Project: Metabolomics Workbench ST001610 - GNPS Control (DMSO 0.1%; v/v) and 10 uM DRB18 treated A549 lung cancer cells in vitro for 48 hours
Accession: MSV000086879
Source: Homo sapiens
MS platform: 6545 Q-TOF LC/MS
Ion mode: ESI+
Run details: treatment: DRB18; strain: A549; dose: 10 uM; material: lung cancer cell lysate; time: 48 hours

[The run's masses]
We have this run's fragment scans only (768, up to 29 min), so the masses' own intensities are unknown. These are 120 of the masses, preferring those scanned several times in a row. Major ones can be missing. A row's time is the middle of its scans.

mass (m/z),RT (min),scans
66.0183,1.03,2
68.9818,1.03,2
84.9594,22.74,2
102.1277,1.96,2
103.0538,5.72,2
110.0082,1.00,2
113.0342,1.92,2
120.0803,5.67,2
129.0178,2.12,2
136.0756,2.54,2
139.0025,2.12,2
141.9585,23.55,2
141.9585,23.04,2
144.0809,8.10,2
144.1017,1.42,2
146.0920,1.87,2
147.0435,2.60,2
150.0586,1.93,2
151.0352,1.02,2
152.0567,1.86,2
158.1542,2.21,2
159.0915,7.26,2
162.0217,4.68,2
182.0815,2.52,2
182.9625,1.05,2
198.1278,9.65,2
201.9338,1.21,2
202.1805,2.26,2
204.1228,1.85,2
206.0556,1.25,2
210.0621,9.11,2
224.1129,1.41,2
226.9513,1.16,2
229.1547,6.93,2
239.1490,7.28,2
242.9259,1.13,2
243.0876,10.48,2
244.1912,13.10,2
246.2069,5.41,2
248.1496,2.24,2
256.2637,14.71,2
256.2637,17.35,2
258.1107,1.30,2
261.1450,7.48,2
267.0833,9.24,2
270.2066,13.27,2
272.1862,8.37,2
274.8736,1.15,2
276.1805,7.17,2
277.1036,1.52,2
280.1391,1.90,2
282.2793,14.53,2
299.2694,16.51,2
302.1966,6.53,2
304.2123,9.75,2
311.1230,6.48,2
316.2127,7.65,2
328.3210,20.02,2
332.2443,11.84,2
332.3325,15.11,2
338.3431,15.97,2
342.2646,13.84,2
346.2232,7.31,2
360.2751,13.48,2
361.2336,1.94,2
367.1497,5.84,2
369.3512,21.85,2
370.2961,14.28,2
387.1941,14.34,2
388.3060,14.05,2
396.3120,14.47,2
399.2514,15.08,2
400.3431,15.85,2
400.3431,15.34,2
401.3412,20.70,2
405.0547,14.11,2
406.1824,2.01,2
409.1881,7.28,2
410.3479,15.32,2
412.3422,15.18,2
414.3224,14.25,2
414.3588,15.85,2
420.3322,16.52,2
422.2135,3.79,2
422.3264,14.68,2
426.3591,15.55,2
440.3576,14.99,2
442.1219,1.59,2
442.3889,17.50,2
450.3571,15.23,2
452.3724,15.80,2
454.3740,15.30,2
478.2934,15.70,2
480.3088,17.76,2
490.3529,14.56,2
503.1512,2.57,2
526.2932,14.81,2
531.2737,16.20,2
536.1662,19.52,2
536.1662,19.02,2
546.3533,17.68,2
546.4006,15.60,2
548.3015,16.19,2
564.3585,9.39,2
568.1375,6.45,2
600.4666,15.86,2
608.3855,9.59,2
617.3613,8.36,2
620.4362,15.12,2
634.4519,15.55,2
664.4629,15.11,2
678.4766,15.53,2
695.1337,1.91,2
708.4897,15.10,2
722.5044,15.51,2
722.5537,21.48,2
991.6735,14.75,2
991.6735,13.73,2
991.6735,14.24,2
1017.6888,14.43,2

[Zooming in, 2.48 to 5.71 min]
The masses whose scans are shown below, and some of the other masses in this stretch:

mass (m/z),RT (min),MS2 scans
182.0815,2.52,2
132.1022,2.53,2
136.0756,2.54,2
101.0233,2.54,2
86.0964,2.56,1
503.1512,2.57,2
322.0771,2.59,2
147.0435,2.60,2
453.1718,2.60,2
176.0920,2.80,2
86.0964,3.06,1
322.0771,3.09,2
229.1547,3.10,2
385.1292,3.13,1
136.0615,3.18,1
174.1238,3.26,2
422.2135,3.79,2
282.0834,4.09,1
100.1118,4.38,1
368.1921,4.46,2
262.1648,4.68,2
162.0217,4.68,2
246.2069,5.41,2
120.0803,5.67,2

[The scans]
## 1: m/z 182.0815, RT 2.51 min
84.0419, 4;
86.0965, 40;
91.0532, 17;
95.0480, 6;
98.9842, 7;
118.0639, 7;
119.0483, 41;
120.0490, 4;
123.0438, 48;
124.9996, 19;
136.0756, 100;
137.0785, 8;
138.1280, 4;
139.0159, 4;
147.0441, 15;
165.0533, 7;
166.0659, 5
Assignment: Likely Tyrosine, NC(Cc1ccc(O)cc1)C(=O)O (C9H11NO3, [M+H]+).
Peak assignments:
147.0441 = C9H7O2+
136.0756 = C8H10NO+ tyrosine immonium
123.0438 = C7H7O2+
119.0483 = C8H7O+
118.0639 = C8H8N+
95.0480 = C6H7O+ (*c1ccc(O)cc1)
91.0532 = C7H7+ benzyl/tropylium
Chance of each structure for C9H11NO3 [M+H]+:
Tyrosine, NC(Cc1ccc(O)cc1)C(=O)O, p=0.89
other, p=0.11

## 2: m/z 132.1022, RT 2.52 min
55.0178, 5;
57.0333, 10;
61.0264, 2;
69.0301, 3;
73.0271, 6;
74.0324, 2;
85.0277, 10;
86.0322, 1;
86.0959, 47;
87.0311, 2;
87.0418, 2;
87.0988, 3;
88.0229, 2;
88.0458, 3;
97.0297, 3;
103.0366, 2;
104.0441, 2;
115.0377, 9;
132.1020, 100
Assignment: Ion C6H14NO2+, likely [M+H]+ of C6H13NO2; structure open.
Peak assignments:
132.1020 = C6H14NO2+ precursor
86.0959 = C5H12N+
57.0333 = C3H5O+
55.0178 = C3H3O+
Chance of each structure for C6H13NO2 [M+H]+:
Leucine, CC(C)CC(N)C(=O)O, p=0.12
Isoleucine, CCC(C)C(N)C(=O)O, p=0.08
other, p=0.80

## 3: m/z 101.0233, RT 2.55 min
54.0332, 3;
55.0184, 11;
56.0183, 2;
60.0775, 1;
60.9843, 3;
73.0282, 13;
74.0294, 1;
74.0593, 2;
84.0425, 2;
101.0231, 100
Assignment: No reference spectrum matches. No confident formula. Mass differences fit CO to 73.0282, CH2O2 to 55.0184. Low-mass fragments fit 73.0282 C3H5O2+, 55.0184 C3H3O+.

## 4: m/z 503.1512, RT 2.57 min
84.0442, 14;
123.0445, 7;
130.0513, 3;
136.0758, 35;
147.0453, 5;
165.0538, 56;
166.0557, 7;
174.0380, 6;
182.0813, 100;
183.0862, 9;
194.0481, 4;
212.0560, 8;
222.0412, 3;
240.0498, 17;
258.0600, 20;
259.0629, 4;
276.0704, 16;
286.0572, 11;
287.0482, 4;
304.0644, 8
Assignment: Best ion formula, uncertain: C20H27N2O13+.
Peak assignments:
304.0644 = C11H14NO9+
276.0704 = C10H14NO8+
258.0600 = C10H12NO7+
240.0498 = C10H10NO6+
212.0560 = C9H10NO5+
182.0813 = C9H12NO3+
165.0538 = C9H9O3+
136.0758 = C8H10NO+
123.0445 = C7H7O2+
84.0442 = C4H6NO+
Chance of each structure for C20H26N2O13 [M+H]+:
O=C(O)CCC(NC(=O)C(O)C(O)C(O)C(O)C(=O)O)C(=O)NC(Cc1ccc(O)cc1)C(=O)O (in silico), p=0.13
other, p=0.87

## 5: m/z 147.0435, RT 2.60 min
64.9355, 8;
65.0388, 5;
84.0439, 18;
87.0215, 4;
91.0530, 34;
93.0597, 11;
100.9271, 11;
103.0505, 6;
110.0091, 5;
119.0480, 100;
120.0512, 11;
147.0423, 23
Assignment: The ion is C9H7O2+. A better scan would help confirm this.
Peak assignments:
147.0423 = C9H7O2+ precursor
119.0480 = C8H7O+
91.0530 = C7H7+
65.0388 = C5H5+

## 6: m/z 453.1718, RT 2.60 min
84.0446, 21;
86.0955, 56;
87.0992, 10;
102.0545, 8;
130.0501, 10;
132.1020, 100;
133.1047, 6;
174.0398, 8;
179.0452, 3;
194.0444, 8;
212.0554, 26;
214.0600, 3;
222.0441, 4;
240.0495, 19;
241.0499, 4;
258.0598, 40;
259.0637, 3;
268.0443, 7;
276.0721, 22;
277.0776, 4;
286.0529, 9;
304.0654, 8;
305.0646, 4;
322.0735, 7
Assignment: Best ion formula, uncertain: C17H29N2O12+.
Peak assignments:
305.0646 = C15H13O7+
304.0654 = C11H14NO9+
276.0721 = C10H14NO8+
258.0598 = C10H12NO7+
240.0495 = C10H10NO6+
212.0554 = C9H10NO5+
194.0444 = C9H8NO4+
174.0398 = C6H8NO5+
132.1020 = C6H14NO2+
130.0501 = C5H8NO3+
102.0545 = C4H8NO2+
86.0955 = C5H12N+
84.0446 = C4H6NO+

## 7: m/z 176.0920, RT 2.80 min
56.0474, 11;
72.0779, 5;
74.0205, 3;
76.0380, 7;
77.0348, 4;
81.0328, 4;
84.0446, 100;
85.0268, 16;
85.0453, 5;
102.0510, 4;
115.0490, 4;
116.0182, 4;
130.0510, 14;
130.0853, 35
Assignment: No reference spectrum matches. Formula candidates: C7H14NO4+, score 0.78. If right, neutral C7H13NO4, [M+H]+. Assuming C7H14NO4+: peaks explained: 130.0853 C6H12NO2+, 84.0446 C4H6NO+, 81.0328 C5H5O+. Mass differences fit CH2O2 to 130.0853.

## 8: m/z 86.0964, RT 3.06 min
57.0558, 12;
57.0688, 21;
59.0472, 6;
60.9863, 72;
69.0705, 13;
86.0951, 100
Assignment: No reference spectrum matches. No confident formula. Mass differences fit NH3 to 69.0705. Low-mass fragments fit 69.0705 C5H9+.

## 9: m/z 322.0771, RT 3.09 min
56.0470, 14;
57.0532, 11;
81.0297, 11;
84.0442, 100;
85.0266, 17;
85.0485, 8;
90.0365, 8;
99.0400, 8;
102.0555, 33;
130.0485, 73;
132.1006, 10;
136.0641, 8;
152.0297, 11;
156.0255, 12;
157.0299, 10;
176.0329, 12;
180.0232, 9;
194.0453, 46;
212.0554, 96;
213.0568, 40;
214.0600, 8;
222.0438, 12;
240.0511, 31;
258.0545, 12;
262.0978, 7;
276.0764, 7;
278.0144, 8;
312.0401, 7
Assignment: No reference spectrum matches. No confident formula. Low-mass fragments fit 102.0555 C4H8NO2+, 84.0442 C4H6NO+. Often a marker: 84.0442 (glutamate or glutamine fragment); isomers are possible.

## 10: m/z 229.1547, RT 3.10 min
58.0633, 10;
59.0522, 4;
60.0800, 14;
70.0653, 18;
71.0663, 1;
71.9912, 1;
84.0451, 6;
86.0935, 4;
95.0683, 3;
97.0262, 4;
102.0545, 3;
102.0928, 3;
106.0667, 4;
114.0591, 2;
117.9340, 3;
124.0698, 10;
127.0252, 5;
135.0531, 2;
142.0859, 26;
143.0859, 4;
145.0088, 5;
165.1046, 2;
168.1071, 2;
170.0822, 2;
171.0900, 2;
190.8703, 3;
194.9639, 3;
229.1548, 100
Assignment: Best ion formula, uncertain: C11H21N2O3+.
Peak assignments:
229.1548 = C11H21N2O3+ precursor
142.0859 = C7H12NO2+
127.0252 = C5H5NO3+•
102.0545 = C4H8NO2+
84.0451 = C4H6NO+
70.0653 = C4H8N+
60.0800 = C3H10N+

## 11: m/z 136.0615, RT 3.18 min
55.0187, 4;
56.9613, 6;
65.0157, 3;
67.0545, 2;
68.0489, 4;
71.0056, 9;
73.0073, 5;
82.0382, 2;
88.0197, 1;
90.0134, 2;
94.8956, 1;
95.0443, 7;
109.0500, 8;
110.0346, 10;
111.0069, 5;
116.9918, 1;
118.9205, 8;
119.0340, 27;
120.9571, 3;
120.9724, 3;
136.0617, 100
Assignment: Best ion formula, uncertain: C5H6N5+.

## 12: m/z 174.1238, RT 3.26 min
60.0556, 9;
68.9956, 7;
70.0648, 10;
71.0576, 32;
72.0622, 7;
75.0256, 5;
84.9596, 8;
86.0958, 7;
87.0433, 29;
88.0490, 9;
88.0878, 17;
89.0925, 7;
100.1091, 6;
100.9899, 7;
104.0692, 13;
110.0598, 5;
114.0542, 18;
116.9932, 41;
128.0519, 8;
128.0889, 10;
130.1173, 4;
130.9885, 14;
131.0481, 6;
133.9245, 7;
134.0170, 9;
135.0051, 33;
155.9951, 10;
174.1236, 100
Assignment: Best ion formula, uncertain: C7H16N3O2+. A better scan would help confirm this.

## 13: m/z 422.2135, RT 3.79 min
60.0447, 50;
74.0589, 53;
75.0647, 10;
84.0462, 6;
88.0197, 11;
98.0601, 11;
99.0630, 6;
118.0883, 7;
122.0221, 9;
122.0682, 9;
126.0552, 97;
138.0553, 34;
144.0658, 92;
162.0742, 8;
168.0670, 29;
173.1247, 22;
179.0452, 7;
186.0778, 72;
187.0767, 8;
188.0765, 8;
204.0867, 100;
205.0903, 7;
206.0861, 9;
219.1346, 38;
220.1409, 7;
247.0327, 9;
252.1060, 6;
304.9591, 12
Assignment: Ion C17H32N3O9+, likely [M+H]+ of C17H31N3O9; structure open. Likely class: Organooxygen compounds.
Peak assignments:
252.1060 = C9H18NO7+
219.1346 = C9H19N2O4+
204.0867 = C8H14NO5+
186.0778 = C11H10N2O+•
179.0452 = C8H7N2O3+
168.0670 = C11H8N2+•
144.0658 = C6H10NO3+
138.0553 = C7H8NO2+
126.0552 = C6H8NO2+
98.0601 = C5H8NO+
60.0447 = C2H6NO+
Chance of each structure for C17H31N3O9 [M+H]+:
CC(=O)NC1C(OC(C)C(N)C(=O)NC(C(=O)O)C(C)C)OC(CO)C(O)C1O (in silico), p=0.17
other, p=0.83

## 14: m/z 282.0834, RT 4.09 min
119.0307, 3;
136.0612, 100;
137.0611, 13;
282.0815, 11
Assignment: Ion C10H12N5O5+, likely [M+H]+ of C10H11N5O5; structure open.
Peak assignments:
282.0815 = C10H12N5O5+ precursor
136.0612 = C5H6N5+
Chance of each structure for C10H11N5O5 [M+H]+:
9-riburonosyladenine, Nc1ncnc2c1ncn2C1OC(C(=O)O)C(O)C1O, p=0.11
Nc1ncnc2c1ncn2C12OC(CO)C(O)C1(O)O2, p=0.10
2-(6-aminopurin-9-yl)-5-(dioxiran-3-yl)oxolane-3,4-diol, Nc1ncnc2c1ncn2C1OC(C2OO2)C(O)C1O, p=0.09
2-(hydroxymethyl)-5-(6-nitrosopurin-9-yl)oxolane-3,4-diol, O=Nc1ncnc2c1ncn2C1OC(CO)C(O)C1O, p=0.04
other, p=0.66

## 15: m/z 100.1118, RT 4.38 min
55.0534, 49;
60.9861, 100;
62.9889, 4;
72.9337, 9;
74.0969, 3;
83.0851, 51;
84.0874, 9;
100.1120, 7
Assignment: The ion is C6H14N+. Some main peaks are unassigned, so the spectrum may be mixed.

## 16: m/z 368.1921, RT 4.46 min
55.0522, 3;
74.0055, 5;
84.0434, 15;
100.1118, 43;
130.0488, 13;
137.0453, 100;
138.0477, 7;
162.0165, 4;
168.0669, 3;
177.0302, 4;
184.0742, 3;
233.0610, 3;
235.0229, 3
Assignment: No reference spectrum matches. No confident formula. Low-mass fragments fit 130.0488 C5H8NO3+, 100.1118 C6H14N+, 84.0434 C4H6NO+. Often a marker: 84.0434 (glutamate or glutamine fragment); isomers are possible.

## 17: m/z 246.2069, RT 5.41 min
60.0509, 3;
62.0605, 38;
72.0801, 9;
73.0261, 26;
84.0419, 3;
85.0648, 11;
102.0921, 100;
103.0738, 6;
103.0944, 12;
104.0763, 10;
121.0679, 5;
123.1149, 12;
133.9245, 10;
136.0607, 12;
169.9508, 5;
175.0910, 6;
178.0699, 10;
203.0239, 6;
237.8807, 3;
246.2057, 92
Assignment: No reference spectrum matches. No confident formula. Low-mass fragments fit 85.0648 C5H9O+, 72.0801 C4H10N+, 62.0605 C2H8NO+.

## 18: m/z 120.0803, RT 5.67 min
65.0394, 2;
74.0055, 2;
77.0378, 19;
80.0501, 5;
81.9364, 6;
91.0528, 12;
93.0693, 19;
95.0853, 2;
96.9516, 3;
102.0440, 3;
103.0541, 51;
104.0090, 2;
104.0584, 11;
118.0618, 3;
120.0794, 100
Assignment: Best ion formula, uncertain: C8H10N+. This ion alone may not settle the call.
Peak assignments:
120.0794 = C8H10N+ precursor
103.0541 = C8H7+
93.0693 = C7H9+
77.0378 = C6H5+

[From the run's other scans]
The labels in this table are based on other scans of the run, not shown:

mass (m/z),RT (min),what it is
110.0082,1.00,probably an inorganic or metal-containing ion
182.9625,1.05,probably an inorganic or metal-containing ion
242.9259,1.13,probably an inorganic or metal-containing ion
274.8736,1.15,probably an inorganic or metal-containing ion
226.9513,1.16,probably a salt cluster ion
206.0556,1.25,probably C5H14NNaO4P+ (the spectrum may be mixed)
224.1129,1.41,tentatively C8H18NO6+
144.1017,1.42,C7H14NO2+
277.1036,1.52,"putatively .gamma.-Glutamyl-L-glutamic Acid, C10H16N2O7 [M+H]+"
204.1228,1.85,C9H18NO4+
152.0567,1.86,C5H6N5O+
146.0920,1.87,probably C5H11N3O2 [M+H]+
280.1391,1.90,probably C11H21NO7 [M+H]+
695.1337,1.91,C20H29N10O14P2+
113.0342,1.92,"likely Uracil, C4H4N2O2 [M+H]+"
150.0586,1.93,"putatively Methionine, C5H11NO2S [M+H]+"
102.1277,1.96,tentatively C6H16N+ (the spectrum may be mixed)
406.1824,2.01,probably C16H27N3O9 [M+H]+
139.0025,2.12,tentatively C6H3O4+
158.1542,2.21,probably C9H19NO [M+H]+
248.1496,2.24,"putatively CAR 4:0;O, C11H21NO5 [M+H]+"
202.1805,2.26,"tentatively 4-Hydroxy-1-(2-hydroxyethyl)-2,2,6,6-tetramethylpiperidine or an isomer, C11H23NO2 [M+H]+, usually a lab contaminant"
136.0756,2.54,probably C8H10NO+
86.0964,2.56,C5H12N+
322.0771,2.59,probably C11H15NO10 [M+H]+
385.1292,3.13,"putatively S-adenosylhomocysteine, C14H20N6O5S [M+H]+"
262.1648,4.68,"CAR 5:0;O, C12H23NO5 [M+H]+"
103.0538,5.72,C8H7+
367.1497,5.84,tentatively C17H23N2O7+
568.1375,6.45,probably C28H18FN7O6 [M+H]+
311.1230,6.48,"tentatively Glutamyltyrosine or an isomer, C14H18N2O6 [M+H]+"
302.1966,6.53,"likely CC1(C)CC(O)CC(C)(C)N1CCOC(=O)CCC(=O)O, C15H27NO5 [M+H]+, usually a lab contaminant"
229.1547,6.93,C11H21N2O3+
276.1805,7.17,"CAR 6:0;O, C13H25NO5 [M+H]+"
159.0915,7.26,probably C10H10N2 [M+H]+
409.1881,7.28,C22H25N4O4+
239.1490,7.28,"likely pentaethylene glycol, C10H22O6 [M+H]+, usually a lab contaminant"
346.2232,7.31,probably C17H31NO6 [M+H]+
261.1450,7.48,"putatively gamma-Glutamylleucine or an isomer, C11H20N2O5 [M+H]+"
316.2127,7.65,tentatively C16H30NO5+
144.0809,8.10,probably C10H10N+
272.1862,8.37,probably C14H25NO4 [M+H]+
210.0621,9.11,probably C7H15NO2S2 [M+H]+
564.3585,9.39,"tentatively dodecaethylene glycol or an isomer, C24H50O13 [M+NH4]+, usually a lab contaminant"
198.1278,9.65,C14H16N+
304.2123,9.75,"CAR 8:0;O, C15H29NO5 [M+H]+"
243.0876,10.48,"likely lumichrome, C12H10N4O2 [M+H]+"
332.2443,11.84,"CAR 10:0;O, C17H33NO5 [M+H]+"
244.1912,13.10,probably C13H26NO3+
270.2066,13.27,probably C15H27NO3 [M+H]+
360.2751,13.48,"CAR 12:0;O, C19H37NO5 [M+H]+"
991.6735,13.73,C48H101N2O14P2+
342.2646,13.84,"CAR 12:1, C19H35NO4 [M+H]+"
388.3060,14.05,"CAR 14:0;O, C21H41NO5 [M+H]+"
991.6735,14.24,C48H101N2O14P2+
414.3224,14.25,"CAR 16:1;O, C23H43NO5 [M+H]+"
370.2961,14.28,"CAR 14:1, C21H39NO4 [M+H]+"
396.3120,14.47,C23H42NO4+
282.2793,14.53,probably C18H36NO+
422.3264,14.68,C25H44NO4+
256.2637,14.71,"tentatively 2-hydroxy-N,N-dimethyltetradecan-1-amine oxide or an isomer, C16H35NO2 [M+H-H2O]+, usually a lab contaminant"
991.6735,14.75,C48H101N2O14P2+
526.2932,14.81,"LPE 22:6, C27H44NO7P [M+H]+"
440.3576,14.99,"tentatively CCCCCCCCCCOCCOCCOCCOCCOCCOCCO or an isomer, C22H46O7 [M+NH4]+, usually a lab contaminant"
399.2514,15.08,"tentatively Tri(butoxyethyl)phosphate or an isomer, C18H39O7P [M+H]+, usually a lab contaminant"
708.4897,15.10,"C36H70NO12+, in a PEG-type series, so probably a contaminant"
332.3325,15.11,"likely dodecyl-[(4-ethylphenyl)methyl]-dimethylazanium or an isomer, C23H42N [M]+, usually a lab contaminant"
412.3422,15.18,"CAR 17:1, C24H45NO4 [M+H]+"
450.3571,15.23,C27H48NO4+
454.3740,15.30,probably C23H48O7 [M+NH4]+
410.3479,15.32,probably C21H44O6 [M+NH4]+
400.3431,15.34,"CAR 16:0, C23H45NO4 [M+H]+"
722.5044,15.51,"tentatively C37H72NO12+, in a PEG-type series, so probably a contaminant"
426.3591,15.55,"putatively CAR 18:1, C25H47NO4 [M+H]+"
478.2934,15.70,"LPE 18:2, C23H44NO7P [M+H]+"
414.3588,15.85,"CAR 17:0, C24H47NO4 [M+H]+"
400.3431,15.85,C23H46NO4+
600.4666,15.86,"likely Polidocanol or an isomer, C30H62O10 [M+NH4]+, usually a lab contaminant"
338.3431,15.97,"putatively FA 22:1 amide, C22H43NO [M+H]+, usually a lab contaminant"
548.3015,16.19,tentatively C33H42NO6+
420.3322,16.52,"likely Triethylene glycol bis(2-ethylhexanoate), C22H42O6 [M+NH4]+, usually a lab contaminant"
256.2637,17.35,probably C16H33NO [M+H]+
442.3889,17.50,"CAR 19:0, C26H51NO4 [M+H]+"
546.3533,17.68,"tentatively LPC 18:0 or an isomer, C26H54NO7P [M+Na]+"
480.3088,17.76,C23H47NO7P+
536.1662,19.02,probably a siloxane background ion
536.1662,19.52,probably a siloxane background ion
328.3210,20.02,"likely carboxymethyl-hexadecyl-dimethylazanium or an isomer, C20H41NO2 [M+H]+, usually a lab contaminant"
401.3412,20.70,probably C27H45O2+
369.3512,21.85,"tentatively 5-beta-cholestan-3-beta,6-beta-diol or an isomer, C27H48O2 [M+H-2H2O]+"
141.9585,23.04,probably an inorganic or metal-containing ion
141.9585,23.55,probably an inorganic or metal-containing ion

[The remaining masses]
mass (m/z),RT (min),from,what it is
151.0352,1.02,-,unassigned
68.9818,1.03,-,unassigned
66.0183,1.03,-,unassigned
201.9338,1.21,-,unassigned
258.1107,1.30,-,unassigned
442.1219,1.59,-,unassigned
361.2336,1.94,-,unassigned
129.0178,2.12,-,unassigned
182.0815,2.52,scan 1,"likely Tyrosine, C9H11NO3 [M+H]+"
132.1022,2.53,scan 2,probably C6H13NO2 [M+H]+
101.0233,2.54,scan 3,unassigned
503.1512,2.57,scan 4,tentatively C20H27N2O13+
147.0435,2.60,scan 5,probably C9H7O2+
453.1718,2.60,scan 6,tentatively C17H29N2O12+
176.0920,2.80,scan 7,unassigned
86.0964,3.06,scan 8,unassigned
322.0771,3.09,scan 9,unassigned
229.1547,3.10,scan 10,tentatively C11H21N2O3+
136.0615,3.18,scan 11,tentatively C5H6N5+
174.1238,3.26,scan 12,tentatively C7H16N3O2+
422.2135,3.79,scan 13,probably C17H31N3O9 [M+H]+
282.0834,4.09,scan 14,probably C10H11N5O5 [M+H]+
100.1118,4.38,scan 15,probably C6H14N+ (the spectrum may be mixed)
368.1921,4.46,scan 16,unassigned
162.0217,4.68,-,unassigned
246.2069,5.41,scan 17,unassigned
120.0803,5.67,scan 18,tentatively C8H10N+
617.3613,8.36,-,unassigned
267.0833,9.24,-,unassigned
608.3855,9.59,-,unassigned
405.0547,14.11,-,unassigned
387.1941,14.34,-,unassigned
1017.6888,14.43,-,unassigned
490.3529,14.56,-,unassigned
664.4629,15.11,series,"likely an ethoxylated polymer, one of a series with steps of C2H4O"
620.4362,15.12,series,"likely an ethoxylated polymer, one of a series with steps of C2H4O"
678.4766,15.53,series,"likely an ethoxylated polymer, one of a series with steps of C2H4O"
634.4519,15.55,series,"likely an ethoxylated polymer, one of a series with steps of C2H4O"
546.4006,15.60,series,"likely an ethoxylated polymer, one of a series with steps of C2H4O"
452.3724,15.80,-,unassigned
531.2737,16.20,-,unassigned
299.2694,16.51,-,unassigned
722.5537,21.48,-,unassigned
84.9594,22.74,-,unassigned